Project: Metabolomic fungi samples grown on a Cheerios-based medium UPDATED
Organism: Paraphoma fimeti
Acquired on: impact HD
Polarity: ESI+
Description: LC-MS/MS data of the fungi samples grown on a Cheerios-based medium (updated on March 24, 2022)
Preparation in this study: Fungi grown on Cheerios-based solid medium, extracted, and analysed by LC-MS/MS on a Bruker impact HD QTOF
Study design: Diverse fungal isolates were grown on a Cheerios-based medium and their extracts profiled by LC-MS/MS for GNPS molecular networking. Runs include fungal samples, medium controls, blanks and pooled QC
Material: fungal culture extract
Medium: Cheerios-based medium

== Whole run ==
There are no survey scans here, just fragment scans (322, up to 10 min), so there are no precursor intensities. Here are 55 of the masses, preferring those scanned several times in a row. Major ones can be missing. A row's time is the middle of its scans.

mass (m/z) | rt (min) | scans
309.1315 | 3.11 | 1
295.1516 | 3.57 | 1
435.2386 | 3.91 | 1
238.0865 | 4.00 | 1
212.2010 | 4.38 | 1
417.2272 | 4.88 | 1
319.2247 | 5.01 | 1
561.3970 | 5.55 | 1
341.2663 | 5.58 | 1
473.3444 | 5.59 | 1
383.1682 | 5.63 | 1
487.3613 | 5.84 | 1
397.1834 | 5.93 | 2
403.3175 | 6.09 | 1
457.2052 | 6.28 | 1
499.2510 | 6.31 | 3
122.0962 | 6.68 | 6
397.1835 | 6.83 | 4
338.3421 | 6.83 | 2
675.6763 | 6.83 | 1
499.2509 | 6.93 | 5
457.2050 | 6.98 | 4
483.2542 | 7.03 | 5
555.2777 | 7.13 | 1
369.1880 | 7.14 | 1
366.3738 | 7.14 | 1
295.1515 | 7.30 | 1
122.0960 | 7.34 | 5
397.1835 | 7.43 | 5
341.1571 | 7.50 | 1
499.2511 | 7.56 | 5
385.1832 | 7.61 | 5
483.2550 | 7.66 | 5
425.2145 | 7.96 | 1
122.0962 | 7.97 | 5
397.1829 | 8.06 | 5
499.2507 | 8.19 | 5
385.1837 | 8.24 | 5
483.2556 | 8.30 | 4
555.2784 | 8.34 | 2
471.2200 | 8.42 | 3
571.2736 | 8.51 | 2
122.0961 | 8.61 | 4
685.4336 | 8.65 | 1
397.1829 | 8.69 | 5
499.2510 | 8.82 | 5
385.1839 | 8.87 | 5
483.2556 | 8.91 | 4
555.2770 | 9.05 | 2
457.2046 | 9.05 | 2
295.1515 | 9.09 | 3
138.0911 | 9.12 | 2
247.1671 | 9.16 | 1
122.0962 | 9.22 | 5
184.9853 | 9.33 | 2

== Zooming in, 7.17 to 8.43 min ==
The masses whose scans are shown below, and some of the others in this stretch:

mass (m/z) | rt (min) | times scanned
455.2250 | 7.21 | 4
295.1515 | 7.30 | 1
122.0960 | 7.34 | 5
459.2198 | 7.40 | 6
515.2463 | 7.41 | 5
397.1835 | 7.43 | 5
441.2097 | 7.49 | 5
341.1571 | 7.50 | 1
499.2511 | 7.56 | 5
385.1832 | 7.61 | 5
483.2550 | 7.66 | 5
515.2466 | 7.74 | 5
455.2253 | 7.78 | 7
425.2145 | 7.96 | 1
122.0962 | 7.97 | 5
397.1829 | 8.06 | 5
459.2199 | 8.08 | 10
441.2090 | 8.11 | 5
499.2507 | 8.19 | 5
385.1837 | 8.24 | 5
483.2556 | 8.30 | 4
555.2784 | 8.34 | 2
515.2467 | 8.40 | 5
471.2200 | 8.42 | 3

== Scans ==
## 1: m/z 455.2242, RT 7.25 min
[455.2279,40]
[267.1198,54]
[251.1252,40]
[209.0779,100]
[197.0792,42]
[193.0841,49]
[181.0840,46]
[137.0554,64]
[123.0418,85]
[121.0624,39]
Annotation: C21H36NaO9+; most likely C21H36O9 as [M+Na]+. No structure assigned. This scan alone may not settle the call. Confidence 0.76.
Annotated peaks: m/z 251.1252 C12H20NaO4+; m/z 455.2279 C21H36NaO9+ precursor

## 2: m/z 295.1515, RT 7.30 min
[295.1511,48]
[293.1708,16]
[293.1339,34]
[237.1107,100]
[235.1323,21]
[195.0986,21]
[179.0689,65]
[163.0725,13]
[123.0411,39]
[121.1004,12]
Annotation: Best ion formula, uncertain: C14H24NaO5+. This scan alone may not settle the call.

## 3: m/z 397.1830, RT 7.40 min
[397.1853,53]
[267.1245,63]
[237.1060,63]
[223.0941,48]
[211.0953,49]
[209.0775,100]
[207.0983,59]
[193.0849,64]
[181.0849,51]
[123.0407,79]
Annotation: Best ion formula, uncertain: C18H30NaO8+. This scan alone may not settle the call. Confidence 0.75.
Annotated peaks: m/z 207.0983 C10H16NaO3+; m/z 211.0953 C11H15O4+; m/z 397.1853 C18H30NaO8+ precursor

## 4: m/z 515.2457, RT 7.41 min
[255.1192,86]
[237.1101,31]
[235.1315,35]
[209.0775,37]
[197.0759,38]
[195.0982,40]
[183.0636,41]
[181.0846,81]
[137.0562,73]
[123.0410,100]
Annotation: Best ion formula, uncertain: C21H35N6O9+. This spectrum alone may not be enough to confirm it. Confidence 0.71.

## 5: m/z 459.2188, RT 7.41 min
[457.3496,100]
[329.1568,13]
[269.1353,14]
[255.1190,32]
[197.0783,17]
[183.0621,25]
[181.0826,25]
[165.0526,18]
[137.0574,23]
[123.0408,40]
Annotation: Reads as magnesium adduct ion (MgC16H38N3O8Cl+). Confidence 0.85.

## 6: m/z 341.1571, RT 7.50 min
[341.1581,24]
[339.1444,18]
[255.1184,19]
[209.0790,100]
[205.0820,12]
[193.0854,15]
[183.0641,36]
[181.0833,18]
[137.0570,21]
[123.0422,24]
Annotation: C15H26NaO7+; most likely C15H26O7 as [M+Na]+. No structure assigned. This scan alone may not settle the call. Confidence 0.72.
Annotated peaks: m/z 205.0820 C10H14NaO3+; m/z 341.1581 C15H26NaO7+ precursor

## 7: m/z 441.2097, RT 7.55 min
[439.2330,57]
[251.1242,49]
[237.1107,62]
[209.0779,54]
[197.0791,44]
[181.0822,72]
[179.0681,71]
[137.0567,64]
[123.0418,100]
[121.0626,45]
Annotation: C20H34NaO9+; most likely C20H34O9 as [M+Na]+. No structure assigned. This scan alone may not settle the call. Confidence 0.80.
Annotated peaks: m/z 251.1242 C12H20NaO4+

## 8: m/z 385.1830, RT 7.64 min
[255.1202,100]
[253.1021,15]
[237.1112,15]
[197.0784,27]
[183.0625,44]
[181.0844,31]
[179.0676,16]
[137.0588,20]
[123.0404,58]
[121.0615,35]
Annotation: Best ion formula, uncertain: C17H30NaO8+. Confidence 0.60.

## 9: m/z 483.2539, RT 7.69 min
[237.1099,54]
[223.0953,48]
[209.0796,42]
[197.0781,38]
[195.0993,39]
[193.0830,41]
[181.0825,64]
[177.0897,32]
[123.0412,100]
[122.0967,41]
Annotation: Best ion formula, uncertain: C23H40NaO9+. This scan alone may not settle the call. Confidence 0.69.

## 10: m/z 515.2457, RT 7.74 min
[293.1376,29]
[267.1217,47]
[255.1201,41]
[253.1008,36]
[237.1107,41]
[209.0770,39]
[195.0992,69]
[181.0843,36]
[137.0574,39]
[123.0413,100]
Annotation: Best ion formula, uncertain: C23H40NaO11+. This scan alone may not settle the call. Confidence 0.74.
Annotated peaks: m/z 253.1008 C20H13+

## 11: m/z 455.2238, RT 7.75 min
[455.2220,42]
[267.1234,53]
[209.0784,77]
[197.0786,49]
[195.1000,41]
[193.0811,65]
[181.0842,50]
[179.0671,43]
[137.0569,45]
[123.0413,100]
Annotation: C21H36NaO9+; most likely C21H36O9 as [M+Na]+. No structure assigned. This scan alone may not settle the call. Confidence 0.76.

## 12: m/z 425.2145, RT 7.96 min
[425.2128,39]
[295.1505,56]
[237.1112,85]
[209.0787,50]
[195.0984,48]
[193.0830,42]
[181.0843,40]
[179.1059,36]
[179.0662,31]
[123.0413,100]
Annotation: Best ion formula, uncertain: C20H34NaO8+. This scan alone may not settle the call. Confidence 0.67.
Annotated peaks: m/z 179.1059 C11H15O2+; m/z 295.1505 C14H24NaO5+; m/z 425.2128 C20H34NaO8+ precursor

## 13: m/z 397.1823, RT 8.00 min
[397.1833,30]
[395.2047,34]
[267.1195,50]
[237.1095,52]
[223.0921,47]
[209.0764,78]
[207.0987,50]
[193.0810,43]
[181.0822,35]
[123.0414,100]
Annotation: Best ion formula, uncertain: C20H29O8+. This scan alone may not settle the call. Much of the strong signal is not assigned to this ion.

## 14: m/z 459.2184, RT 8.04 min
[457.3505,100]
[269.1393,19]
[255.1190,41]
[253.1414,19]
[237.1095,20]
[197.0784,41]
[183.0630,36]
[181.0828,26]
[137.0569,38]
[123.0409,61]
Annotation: Reads as magnesium adduct ion (MgC16H38N3O8Cl+). Confidence 0.85.

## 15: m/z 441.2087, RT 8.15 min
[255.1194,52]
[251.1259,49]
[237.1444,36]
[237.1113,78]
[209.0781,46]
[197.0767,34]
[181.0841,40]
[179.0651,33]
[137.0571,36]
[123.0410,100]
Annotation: C20H34NaO9+; most likely C20H34O9 as [M+Na]+. No structure assigned. This scan alone may not settle the call. Confidence 0.79.
Annotated peaks: m/z 237.1444 C12H22NaO3+

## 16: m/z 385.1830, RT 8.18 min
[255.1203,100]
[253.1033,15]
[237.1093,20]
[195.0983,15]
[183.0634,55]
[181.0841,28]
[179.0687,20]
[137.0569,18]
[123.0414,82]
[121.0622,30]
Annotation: Best ion formula, uncertain: C17H30NaO8+. Confidence 0.60.
Annotated peaks: m/z 253.1033 C11H18NaO5+

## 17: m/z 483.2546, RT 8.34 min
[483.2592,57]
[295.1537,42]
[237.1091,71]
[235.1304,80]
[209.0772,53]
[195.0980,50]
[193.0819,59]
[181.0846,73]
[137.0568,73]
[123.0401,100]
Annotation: Best ion formula, uncertain: C23H40NaO9+. This scan alone may not settle the call. Confidence 0.70.
Annotated peaks: m/z 295.1537 C16H23O5+; m/z 483.2592 C23H40NaO9+ precursor

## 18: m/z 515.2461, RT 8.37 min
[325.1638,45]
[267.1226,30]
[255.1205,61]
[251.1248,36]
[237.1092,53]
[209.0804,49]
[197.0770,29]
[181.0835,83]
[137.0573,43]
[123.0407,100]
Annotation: Best ion formula, uncertain: C23H40NaO11+. This scan alone may not settle the call. Confidence 0.64.
Annotated peaks: m/z 251.1248 C12H20NaO4+

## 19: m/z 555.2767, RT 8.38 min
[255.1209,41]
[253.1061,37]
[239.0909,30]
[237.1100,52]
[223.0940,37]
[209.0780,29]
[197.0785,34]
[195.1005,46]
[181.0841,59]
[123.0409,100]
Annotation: Formula candidates: C26H44NaO11+ 0.13.

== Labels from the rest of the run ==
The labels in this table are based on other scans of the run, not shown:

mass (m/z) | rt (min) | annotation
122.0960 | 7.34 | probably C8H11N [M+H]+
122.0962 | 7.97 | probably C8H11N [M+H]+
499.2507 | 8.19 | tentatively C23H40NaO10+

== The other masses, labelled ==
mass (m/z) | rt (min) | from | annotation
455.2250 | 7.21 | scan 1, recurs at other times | probably C21H36O9 [M+Na]+ (perhaps background, or a peak's tail)
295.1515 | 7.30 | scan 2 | tentatively C14H24NaO5+
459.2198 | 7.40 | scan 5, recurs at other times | probably a magnesium adduct ion (perhaps background, or a peak's tail)
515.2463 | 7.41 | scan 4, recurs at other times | tentatively C21H35N6O9+ (perhaps background, or a peak's tail)
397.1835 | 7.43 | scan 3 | tentatively C18H30NaO8+
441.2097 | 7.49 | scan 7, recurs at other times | probably C20H34O9 [M+Na]+ (perhaps background, or a peak's tail)
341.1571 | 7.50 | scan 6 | probably C15H26O7 [M+Na]+
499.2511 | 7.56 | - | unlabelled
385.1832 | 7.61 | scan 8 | tentatively C17H30NaO8+
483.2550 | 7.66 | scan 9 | tentatively C23H40NaO9+
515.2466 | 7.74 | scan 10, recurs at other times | tentatively C23H40NaO11+ (perhaps background, or a peak's tail)
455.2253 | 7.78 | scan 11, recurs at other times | probably C21H36O9 [M+Na]+ (perhaps background, or a peak's tail)
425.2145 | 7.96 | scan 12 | tentatively C20H34NaO8+
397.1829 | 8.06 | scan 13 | tentatively C20H29O8+ (the spectrum may be mixed)
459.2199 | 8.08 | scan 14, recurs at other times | probably a magnesium adduct ion (perhaps background, or a peak's tail)
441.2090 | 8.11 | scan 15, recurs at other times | probably C20H34O9 [M+Na]+ (perhaps background, or a peak's tail)
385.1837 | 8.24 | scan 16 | tentatively C17H30NaO8+
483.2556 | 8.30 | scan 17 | tentatively C23H40NaO9+
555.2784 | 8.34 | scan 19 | unlabelled
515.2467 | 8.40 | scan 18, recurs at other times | tentatively C23H40NaO11+ (perhaps background, or a peak's tail)
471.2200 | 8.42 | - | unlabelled